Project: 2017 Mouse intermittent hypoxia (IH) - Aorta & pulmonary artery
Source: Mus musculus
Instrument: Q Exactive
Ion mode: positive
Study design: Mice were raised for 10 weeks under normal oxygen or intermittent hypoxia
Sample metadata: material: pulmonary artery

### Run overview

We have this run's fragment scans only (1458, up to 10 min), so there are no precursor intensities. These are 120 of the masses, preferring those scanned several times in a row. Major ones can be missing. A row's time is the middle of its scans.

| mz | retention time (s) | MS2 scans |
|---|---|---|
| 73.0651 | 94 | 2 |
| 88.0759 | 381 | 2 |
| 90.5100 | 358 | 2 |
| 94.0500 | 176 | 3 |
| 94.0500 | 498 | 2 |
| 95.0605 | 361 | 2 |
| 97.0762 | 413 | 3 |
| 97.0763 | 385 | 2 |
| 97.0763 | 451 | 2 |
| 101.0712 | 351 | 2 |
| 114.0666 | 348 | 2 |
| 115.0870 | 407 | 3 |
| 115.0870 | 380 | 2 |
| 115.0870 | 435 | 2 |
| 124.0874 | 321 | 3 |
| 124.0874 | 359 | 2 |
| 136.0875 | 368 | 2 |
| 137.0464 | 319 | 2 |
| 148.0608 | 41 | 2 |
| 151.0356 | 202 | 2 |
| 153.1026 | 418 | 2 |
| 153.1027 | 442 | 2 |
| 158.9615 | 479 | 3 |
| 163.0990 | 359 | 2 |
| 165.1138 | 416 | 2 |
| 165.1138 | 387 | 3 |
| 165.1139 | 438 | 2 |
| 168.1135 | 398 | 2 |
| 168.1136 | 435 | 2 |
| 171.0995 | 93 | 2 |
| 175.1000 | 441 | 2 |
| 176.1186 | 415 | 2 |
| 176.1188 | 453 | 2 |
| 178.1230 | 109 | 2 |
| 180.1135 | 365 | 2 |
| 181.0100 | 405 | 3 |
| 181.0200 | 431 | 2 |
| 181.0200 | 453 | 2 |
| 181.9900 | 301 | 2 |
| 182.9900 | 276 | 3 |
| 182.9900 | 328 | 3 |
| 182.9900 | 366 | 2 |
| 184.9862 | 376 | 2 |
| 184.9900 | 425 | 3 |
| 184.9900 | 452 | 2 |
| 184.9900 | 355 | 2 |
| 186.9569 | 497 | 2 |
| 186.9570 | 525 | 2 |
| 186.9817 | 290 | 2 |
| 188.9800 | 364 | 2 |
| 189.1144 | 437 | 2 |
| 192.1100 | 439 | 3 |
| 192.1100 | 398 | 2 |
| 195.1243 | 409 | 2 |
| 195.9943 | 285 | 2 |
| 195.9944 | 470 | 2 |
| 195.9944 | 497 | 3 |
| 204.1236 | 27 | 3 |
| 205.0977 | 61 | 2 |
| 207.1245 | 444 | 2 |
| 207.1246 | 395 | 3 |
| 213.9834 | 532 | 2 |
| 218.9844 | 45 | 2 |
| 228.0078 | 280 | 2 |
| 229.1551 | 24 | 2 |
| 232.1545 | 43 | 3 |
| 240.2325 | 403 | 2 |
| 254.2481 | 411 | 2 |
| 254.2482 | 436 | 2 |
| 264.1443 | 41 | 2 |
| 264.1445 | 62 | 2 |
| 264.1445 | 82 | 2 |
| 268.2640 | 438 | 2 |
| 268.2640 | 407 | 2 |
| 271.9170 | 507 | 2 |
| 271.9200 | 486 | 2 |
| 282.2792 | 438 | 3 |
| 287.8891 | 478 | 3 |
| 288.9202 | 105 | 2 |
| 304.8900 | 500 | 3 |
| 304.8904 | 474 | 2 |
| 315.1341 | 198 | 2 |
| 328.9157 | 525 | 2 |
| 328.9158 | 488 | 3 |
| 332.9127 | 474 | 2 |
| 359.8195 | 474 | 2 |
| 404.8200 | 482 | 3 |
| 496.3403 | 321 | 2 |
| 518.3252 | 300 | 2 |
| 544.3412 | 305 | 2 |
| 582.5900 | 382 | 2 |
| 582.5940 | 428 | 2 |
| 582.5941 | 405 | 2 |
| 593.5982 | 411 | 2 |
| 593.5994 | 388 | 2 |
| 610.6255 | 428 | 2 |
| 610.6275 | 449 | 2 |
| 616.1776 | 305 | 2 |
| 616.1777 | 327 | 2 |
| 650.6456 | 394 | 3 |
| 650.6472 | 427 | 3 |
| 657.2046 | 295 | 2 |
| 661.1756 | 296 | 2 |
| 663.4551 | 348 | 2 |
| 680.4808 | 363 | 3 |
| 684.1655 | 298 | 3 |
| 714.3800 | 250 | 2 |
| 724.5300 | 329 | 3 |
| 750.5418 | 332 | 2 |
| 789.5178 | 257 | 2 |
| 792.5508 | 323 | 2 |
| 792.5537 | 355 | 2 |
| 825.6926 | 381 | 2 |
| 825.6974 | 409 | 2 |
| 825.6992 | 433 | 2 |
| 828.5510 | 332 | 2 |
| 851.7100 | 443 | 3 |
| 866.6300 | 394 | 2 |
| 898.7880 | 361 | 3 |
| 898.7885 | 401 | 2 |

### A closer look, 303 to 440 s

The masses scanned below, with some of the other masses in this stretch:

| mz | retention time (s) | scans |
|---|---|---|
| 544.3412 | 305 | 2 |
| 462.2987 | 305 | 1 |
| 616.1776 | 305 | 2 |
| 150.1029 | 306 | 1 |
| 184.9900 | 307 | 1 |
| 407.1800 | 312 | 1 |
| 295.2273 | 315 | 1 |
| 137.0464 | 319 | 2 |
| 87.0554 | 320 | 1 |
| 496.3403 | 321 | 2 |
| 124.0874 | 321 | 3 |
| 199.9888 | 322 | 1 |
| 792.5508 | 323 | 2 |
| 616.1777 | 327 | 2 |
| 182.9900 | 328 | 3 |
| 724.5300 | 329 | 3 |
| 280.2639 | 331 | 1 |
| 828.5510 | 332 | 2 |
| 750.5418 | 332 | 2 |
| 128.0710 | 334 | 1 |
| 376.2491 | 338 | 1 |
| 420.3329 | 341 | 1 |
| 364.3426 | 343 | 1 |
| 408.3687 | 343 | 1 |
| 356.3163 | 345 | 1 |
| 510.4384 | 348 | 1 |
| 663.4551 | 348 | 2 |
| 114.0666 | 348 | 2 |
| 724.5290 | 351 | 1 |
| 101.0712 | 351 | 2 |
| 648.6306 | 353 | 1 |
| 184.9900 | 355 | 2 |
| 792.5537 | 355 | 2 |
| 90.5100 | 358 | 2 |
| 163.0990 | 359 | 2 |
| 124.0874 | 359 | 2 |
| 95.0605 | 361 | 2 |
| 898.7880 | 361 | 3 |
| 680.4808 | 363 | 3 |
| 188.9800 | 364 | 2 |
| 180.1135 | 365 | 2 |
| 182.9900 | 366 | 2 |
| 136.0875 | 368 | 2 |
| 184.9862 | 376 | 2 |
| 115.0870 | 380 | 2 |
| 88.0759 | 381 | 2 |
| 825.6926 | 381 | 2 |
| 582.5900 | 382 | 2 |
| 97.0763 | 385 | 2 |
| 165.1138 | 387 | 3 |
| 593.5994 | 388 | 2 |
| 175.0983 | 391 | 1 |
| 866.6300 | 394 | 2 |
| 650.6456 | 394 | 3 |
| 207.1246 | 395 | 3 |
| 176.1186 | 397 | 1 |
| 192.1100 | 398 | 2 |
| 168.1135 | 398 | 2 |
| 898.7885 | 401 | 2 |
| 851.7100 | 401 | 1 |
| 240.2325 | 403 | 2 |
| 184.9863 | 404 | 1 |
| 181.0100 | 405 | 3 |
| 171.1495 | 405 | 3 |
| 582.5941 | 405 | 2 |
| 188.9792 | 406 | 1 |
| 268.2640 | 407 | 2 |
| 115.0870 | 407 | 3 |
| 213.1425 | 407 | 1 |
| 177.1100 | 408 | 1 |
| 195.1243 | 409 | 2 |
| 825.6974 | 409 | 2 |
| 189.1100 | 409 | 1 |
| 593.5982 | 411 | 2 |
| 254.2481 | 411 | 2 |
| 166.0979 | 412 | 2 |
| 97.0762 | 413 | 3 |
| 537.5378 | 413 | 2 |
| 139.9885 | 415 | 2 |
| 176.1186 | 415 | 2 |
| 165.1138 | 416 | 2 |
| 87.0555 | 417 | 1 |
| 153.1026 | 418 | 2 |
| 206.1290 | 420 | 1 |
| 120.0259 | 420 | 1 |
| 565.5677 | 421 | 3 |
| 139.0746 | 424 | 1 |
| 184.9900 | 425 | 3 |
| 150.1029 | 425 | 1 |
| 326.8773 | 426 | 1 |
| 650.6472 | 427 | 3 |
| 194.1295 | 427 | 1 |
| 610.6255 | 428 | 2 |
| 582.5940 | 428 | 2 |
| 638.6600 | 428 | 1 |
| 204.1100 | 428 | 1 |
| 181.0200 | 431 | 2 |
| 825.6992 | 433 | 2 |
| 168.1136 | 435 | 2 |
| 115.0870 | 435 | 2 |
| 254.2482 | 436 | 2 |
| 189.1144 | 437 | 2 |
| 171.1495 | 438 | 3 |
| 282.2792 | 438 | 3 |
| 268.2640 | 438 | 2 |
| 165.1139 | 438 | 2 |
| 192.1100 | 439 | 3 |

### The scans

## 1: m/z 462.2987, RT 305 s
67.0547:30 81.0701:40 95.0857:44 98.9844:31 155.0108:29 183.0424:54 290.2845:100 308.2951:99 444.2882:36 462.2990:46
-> Probably LPE O-18:3, C23H44NO6P, as [M+H]+.
Peak assignments:
462.2990 = C23H45NO6P+ (precursor)
444.2882 = C23H43NO5P+ (H2O lost)
308.2951 = C20H38NO+ (C3H7O5P lost)
290.2845 = C20H36N+ (C3H9O6P lost)
183.0424 = C5H12O5P+
155.0108 = C3H8O5P+
98.9844 = H4O4P+
95.0857 = C7H11+
81.0701 = C6H9+
67.0547 = C5H7+

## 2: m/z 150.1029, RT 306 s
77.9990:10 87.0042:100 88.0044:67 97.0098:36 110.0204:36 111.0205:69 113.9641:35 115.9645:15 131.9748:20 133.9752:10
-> Tentative composition C8H12N3+. This spectrum alone may not be enough to confirm it. Some main peaks are unassigned, so the spectrum may be mixed.

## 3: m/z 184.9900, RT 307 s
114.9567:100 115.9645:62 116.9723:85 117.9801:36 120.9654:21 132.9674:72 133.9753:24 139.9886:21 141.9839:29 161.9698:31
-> Reads as inorganic or metal-containing ion.

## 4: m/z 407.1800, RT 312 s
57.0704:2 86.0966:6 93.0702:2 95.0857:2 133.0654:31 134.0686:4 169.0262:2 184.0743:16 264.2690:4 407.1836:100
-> Small ions: 95.0857 C7H11+, 93.0702 C7H9+, 86.0966 C5H12N+, 57.0704 C4H9+.

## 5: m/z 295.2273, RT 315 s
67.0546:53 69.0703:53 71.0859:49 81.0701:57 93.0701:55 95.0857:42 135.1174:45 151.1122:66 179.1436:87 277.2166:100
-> Tentatively the lipid FA 18:3;O (C18H30O3, [M+H]+).
Peak assignments:
277.2166 = C18H29O2+ (H2O lost)
179.1436 = C12H19O+ (C6H12O2 lost)
151.1122 = C10H15O+ (C8H16O2 lost)
135.1174 = C10H15+ (C8H16O3 lost)
95.0857 = C7H11+
93.0701 = C7H9+
81.0701 = C6H9+
71.0859 = C5H11+
69.0703 = C5H9+
67.0546 = C5H7+

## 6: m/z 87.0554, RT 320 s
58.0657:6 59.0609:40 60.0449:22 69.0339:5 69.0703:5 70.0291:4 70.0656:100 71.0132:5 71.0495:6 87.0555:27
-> Likely formula C3H6N2O ([M+H]+, ion C3H7N2O+).

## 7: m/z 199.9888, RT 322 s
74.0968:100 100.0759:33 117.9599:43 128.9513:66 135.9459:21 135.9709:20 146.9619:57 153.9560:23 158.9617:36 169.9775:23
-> Reads as inorganic or metal-containing ion.

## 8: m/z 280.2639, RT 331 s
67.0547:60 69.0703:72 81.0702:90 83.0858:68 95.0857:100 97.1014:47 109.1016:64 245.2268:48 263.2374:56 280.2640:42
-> Tentatively the lipid FA 18:2 amide (C18H33NO, [M+H]+).
Peak assignments:
280.2640 = C18H34NO+ (precursor)
263.2374 = C18H31O+ (NH3 lost)
245.2268 = C18H29+ (H2O + NH3 lost)
109.1016 = C8H13+ (C10H21NO lost)
97.1014 = C7H13+ (C11H21NO lost)
95.0857 = C7H11+ (C11H23NO lost)
83.0858 = C6H11+ (C12H23NO lost)
81.0702 = C6H9+ (C12H25NO lost)
69.0703 = C5H9+
67.0547 = C5H7+

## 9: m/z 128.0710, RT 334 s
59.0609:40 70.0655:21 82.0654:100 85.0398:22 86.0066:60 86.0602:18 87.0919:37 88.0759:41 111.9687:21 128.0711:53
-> Composition C6H10NO2+; not identified further.
Peak assignments:
128.0711 = C6H10NO2+ (precursor)
86.0602 = C4H8NO+ (C2H2O lost)
82.0654 = C5H8N+ (CH2O2 lost)
70.0655 = C4H8N+ (C2H2O2 lost)

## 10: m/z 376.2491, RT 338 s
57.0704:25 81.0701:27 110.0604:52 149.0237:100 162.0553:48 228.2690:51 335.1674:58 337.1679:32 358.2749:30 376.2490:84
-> Tentative composition C22H34NO4+.
Peak assignments:
376.2490 = C22H34NO4+ (precursor)
162.0553 = C9H8NO2+
149.0237 = C8H5O3+
110.0604 = C6H8NO+
81.0701 = C6H9+
57.0704 = C4H9+

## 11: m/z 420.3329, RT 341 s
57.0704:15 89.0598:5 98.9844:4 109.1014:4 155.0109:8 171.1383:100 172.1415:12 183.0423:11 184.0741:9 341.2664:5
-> [M+NH4]+ of C22H42O6, probably Triethylene glycol bis(2-ethylhexanoate), CCCCC(CC)C(=O)OCCOCCOCCOC(=O)C(CC)CCCC.
Peak assignments:
171.1383 = C10H19O2+ (*CCOC(=O)C(CC)CCCC)
109.1014 = C8H13+
57.0704 = C4H9+ (*CCCC)
Possible structures for C22H42O6 [M+NH4]+ (probability):
82% Triethylene glycol bis(2-ethylhexanoate), CCCCC(CC)C(=O)OCCOCCOCCOC(=O)C(CC)CCCC
18% none of these

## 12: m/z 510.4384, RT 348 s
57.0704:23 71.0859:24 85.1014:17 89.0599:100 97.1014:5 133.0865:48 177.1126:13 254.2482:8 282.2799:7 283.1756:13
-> [M+NH4]+ of C27H56O7; a weak lead is CCCCCCCCCCCCCCCOCCOCCOCCOCCOCCOCCO or something close to it.
Peak assignments:
283.1756 = C12H27O7+
254.2482 = C16H32NO+
97.1014 = C7H13+
85.1014 = C6H13+
71.0859 = C5H11+
57.0704 = C4H9+

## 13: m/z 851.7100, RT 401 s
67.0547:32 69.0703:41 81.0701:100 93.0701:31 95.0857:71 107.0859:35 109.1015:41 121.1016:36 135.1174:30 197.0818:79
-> Small ions: 135.1174 C10H15+, 121.1016 C9H13+, 109.1015 C8H13+, 107.0859 C8H11+, 95.0857 C7H11+, 93.0701 C7H9+, 81.0701 C6H9+, 69.0703 C5H9+, 67.0547 C5H7+.

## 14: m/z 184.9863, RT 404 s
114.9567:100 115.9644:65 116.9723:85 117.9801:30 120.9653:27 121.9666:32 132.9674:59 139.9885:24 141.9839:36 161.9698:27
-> Reads as inorganic or metal-containing ion.

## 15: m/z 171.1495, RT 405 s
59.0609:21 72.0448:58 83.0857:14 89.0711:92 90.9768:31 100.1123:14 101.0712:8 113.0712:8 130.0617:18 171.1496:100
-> Likely formula C9H18N2O ([M+H]+, ion C9H19N2O+).
Peak assignments:
171.1496 = C9H19N2O+ (precursor)
113.0712 = C5H9N2O+ (C4H10 lost)
101.0712 = C4H9N2O+ (C5H10 lost)
100.1123 = C6H14N+ (C3H5NO lost)
89.0711 = C3H9N2O+ (C6H10 lost)
83.0857 = C6H11+ (C3H8N2O lost)
72.0448 = C3H6NO+ (C6H13N lost)
59.0609 = C2H7N2+ (C7H12O lost)

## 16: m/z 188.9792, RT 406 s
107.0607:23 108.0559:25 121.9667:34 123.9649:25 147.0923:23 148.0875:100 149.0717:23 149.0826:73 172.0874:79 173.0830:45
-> Unassigned.

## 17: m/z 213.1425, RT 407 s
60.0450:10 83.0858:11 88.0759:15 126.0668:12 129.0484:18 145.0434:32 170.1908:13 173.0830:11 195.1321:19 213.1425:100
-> Precursor loses H2O to 195.1321. Small ions: 83.0858 C6H11+.

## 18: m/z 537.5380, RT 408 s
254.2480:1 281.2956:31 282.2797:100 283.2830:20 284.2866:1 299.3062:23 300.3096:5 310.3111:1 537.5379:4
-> [M+H]+ of C34H68N2O2; a weak lead is N-[2-(hexadecanoylamino)ethyl]hexadecanamide, CCCCCCCCCCCCCCCC(=O)NCCNC(=O)CCCCCCCCCCCCCCC or something close to it. Class: Fatty Acyls.
Peak assignments:
537.5379 = C34H69N2O2+ (precursor)
299.3062 = C18H39N2O+
282.2797 = C18H36NO+
281.2956 = C18H37N2+

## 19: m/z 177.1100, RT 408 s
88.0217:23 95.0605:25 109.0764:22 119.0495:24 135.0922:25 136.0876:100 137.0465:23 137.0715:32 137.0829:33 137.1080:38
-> Small ions: 109.0764 C6H9N2+, 95.0605 C5H7N2+.

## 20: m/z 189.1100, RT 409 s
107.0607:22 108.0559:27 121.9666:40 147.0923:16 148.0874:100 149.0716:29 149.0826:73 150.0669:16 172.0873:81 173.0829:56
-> Small ions: 108.0559 C5H6N3+, 107.0607 C6H7N2+.

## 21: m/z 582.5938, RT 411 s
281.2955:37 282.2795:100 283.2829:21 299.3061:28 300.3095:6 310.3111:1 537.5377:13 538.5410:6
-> [M+NH4]+ of C36H72N2O2; probably N-[2-(hexadecanoylamino)ethyl]octadecanamide, CCCCCCCCCCCCCCCCCC(=O)NCCNC(=O)CCCCCCCCCCCCCCC or a near isomer.
Peak assignments:
537.5377 = C34H69N2O2+ (C2H7N lost)
299.3061 = C18H39N2O+
282.2795 = C18H36NO+
281.2955 = C18H37N2+

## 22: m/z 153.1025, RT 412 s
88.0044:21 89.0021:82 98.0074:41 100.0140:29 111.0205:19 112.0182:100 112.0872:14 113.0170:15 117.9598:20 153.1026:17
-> Small ions: 112.0872 C5H10N3+.

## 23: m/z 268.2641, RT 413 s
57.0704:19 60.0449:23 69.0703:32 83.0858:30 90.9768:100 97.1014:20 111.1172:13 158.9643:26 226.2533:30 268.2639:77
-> Tentative composition C17H34NO+.
Peak assignments:
268.2639 = C17H34NO+ (precursor)
226.2533 = C15H32N+ (C2H2O lost)
111.1172 = C8H15+ (C9H19NO lost)
97.1014 = C7H13+ (C10H21NO lost)
83.0858 = C6H11+ (C11H23NO lost)
69.0703 = C5H9+ (C12H25NO lost)
60.0449 = C2H6NO+
57.0704 = C4H9+
Possible structures for C17H33NO [M+H]+ (probability):
37% N-[(E)-pentadec-2-enyl]acetamide, CCCCCCCCCCCCC=CCNC(C)=O
63% none of these

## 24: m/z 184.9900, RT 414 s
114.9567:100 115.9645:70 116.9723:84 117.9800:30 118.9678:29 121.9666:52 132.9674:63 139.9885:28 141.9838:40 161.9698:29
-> Reads as inorganic or metal-containing ion.

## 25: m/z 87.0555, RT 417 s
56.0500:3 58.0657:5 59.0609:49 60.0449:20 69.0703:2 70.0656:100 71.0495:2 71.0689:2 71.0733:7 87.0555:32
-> Likely formula C3H6N2O ([M+H]+, ion C3H7N2O+).

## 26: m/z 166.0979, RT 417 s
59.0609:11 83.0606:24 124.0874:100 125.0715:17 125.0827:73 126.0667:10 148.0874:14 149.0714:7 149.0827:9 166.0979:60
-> Likely formula C8H11N3O ([M+H]+, ion C8H12N3O+).
Peak assignments:
166.0979 = C8H12N3O+ (precursor)
149.0714 = C8H9N2O+ (NH3 lost)
148.0874 = C8H10N3+ (H2O lost)
126.0667 = C5H8N3O+ (C3H4 lost)
125.0715 = C6H9N2O+ (C2H3N lost)
124.0874 = C6H10N3+ (C2H2O lost)
83.0606 = C4H7N2+ (C4H5NO lost)
59.0609 = C2H7N2+ (C6H5NO lost)
Possible structures for C8H11N3O [M+H]+ (probability):
9% N-(2,5-dimethylpyrimidin-4-yl)acetamide, CC(=O)Nc1nc(C)ncc1C (in silico)
4% CC(=O)Nc1cnc(C)nc1C (in silico)
4% CC(=O)Nc1nc(C)cnc1C (in silico)
83% none of these

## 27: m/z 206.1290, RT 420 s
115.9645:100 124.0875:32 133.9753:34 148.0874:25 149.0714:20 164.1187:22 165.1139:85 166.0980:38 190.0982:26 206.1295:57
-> Precursor loses C2H2O to 164.1187. Small ions: 166.0980 C8H12N3O+, 165.1139 C8H13N4+, 164.1187 C9H14N3+, 148.0874 C8H10N3+, 124.0875 C6H10N3+.

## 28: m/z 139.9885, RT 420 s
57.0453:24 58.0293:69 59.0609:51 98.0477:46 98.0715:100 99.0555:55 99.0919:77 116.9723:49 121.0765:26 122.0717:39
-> Unassigned.

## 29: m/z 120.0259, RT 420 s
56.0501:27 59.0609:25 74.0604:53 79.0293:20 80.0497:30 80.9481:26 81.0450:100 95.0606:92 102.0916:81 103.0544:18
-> Not annotated.

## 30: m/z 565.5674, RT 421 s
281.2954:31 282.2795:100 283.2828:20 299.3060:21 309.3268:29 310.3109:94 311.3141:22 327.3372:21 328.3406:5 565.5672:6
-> [M+H]+ of C36H72N2O2; probably N-[2-(hexadecanoylamino)ethyl]octadecanamide, CCCCCCCCCCCCCCCCCC(=O)NCCNC(=O)CCCCCCCCCCCCCCC or a near isomer.
Peak assignments:
565.5672 = C36H73N2O2+ (precursor)
327.3372 = C20H43N2O+
310.3109 = C20H40NO+
309.3268 = C20H41N2+
299.3060 = C18H39N2O+
282.2795 = C18H36NO+
281.2954 = C18H37N2+

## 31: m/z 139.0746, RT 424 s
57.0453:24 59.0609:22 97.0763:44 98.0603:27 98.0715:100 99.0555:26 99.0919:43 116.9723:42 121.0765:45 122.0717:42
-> Small ions: 122.0717 C6H8N3+, 99.0555 C4H7N2O+, 98.0715 C4H8N3+, 98.0603 C5H8NO+, 97.0763 C5H9N2+, 59.0609 C2H7N2+.

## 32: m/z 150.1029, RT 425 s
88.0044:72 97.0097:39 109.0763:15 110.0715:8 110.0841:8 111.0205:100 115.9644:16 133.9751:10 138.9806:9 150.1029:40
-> Tentative composition C8H12N3+. May be an in-source fragment. Some main peaks are unassigned, so the spectrum may be mixed.

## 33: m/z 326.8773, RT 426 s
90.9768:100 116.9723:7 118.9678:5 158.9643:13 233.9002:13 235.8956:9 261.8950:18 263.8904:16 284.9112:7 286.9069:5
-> Reads as inorganic or metal-containing ion.

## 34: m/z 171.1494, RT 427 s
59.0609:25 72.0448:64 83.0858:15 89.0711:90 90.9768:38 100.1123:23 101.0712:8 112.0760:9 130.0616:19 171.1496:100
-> Likely formula C9H18N2O ([M+H]+, ion C9H19N2O+).
Peak assignments:
171.1496 = C9H19N2O+ (precursor)
112.0760 = C6H10NO+ (C3H9N lost)
101.0712 = C4H9N2O+ (C5H10 lost)
100.1123 = C6H14N+ (C3H5NO lost)
89.0711 = C3H9N2O+ (C6H10 lost)
83.0858 = C6H11+ (C3H8N2O lost)
72.0448 = C3H6NO+ (C6H13N lost)
59.0609 = C2H7N2+ (C7H12O lost)
Possible structures for C9H18N2O [M+H]+ (probability):
8% 3-Cyclohexyl-1,1-dimethylurea, CN(C)C(=O)NC1CCCCC1
4% 3-amino-N-cyclohexylpropanamide, NCCC(=O)NC1CCCCC1
88% none of these

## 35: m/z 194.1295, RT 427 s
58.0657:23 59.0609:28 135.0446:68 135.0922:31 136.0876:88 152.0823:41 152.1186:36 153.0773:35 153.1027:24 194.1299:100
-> Tentative composition C10H16N3O+.
Peak assignments:
194.1299 = C10H16N3O+ (precursor)
153.1027 = C8H13N2O+ (C2H3N lost)
152.1186 = C8H14N3+ (C2H2O lost)
152.0823 = C7H10N3O+ (C3H6 lost)
136.0876 = C7H10N3+ (C3H6O lost)
135.0922 = C8H11N2+ (C2H5NO lost)
59.0609 = C2H7N2+ (C8H9NO lost)
58.0657 = C3H8N+ (C7H8N2O lost)

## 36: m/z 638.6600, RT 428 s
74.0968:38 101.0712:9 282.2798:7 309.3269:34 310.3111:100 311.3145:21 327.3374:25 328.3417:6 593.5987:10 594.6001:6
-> Small ions: 101.0712 C4H9N2O+, 74.0968 C4H12N+.

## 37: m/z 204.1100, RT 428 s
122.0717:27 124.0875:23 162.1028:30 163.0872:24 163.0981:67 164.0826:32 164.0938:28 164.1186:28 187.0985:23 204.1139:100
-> Small ions: 164.1186 C9H14N3+, 124.0875 C6H10N3+, 122.0717 C6H8N3+.

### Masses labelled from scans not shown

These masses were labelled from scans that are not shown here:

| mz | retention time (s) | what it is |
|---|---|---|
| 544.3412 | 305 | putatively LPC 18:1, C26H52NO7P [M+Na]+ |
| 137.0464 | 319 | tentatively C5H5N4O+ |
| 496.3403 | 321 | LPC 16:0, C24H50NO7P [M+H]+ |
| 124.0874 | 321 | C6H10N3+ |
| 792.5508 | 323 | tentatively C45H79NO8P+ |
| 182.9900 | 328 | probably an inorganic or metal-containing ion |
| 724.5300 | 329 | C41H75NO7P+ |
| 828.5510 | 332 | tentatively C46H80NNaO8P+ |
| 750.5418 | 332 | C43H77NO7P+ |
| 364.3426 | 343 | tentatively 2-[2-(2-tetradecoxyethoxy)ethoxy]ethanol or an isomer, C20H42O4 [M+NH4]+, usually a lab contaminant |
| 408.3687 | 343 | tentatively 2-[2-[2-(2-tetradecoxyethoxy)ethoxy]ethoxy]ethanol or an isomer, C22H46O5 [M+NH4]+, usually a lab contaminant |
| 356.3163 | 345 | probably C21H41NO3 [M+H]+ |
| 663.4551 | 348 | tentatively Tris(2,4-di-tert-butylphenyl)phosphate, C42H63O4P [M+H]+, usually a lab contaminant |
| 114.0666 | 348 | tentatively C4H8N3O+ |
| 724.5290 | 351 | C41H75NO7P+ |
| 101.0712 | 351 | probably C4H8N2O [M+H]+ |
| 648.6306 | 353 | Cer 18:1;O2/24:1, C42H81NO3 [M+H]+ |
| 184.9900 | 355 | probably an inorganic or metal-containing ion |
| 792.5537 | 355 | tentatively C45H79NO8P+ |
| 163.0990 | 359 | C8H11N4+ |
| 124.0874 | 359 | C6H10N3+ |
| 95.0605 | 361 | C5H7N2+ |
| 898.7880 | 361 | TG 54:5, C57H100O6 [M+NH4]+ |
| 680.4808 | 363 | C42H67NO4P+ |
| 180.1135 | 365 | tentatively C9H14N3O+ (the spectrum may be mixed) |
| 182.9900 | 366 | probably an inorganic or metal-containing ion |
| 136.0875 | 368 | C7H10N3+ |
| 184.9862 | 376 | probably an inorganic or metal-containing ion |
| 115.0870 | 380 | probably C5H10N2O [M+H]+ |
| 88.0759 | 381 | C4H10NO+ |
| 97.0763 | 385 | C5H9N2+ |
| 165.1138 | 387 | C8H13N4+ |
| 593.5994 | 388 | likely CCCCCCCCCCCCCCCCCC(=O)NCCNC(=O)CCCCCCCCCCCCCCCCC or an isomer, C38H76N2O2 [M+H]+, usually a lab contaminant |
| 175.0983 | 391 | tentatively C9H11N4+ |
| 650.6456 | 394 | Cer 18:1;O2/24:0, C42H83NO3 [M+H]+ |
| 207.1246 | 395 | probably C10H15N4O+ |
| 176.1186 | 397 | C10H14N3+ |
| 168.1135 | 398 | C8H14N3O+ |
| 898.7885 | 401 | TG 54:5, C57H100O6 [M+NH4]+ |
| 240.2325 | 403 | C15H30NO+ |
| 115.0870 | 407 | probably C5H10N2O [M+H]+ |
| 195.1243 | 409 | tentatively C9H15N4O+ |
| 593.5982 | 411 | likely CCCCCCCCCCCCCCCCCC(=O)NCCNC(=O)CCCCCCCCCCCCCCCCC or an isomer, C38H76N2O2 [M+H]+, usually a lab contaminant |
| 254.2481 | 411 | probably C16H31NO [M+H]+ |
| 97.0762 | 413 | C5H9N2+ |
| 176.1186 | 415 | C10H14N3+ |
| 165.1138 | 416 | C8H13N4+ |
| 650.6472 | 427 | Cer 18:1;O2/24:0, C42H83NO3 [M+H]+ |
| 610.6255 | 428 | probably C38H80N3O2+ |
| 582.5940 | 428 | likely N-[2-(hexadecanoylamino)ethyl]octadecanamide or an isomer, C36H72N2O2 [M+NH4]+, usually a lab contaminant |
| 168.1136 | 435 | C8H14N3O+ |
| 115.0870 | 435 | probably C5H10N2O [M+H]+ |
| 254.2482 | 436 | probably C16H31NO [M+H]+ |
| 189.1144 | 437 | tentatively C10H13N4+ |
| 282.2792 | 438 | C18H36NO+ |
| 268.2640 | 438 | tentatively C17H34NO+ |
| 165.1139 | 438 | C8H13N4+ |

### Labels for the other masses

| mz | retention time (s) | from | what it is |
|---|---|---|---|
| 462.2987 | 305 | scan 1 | likely LPE O-18:3, C23H44NO6P [M+H]+ |
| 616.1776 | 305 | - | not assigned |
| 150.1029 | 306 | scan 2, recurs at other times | tentatively C8H12N3+ (the spectrum may be mixed) (perhaps background, or a peak's tail) |
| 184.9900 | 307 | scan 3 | probably an inorganic or metal-containing ion |
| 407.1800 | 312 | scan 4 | not assigned |
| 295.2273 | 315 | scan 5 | tentatively FA 18:3;O, C18H30O3 [M+H]+ |
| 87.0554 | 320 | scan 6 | probably C3H6N2O [M+H]+ |
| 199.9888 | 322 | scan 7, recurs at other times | probably an inorganic or metal-containing ion (perhaps background, or a peak's tail) |
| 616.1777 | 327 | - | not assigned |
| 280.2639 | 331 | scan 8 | tentatively FA 18:2 amide, C18H33NO [M+H]+ |
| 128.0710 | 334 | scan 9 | C6H10NO2+ |
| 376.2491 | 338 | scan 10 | tentatively C22H34NO4+ |
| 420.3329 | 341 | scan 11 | likely Triethylene glycol bis(2-ethylhexanoate), C22H42O6 [M+NH4]+, usually a lab contaminant |
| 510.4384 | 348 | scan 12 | tentatively CCCCCCCCCCCCCCCOCCOCCOCCOCCOCCOCCO or an isomer, C27H56O7 [M+NH4]+, usually a lab contaminant |
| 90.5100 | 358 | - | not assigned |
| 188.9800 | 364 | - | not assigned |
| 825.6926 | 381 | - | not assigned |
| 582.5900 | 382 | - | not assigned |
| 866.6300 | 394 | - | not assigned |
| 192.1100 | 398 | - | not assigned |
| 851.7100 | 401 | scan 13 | not assigned |
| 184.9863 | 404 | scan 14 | probably an inorganic or metal-containing ion |
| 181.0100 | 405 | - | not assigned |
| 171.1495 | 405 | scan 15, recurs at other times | probably C9H18N2O [M+H]+ (perhaps background, or a peak's tail) |
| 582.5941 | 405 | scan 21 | likely N-[2-(hexadecanoylamino)ethyl]octadecanamide or an isomer, C36H72N2O2 [M+NH4]+, usually a lab contaminant |
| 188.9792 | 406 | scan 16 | not assigned |
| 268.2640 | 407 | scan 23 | tentatively C17H34NO+ |
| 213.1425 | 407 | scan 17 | not assigned |
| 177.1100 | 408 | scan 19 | not assigned |
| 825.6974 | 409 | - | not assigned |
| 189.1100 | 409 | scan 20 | not assigned |
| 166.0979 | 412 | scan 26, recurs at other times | probably C8H11N3O [M+H]+ (perhaps background, or a peak's tail) |
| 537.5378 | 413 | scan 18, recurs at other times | tentatively N-[2-(hexadecanoylamino)ethyl]hexadecanamide or an isomer, C34H68N2O2 [M+H]+, usually a lab contaminant (perhaps background, or a peak's tail) |
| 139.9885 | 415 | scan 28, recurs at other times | not assigned (perhaps background, or a peak's tail) |
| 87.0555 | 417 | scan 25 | probably C3H6N2O [M+H]+ |
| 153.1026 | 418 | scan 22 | not assigned |
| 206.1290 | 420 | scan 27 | not assigned |
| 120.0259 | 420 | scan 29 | not assigned |
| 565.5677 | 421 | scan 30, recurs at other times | likely N-[2-(hexadecanoylamino)ethyl]octadecanamide or an isomer, C36H72N2O2 [M+H]+, usually a lab contaminant (perhaps background, or a peak's tail) |
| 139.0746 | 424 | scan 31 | not assigned |
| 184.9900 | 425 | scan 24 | probably an inorganic or metal-containing ion |
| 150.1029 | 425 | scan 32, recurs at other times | tentatively C8H12N3+ (the spectrum may be mixed) (perhaps background, or a peak's tail) |
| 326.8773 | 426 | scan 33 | probably an inorganic or metal-containing ion |
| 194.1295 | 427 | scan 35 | tentatively C10H16N3O+ |
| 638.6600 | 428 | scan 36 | not assigned |
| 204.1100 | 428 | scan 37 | not assigned |
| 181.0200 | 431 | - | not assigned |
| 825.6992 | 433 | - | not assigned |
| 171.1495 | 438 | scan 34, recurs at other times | probably C9H18N2O [M+H]+ (perhaps background, or a peak's tail) |
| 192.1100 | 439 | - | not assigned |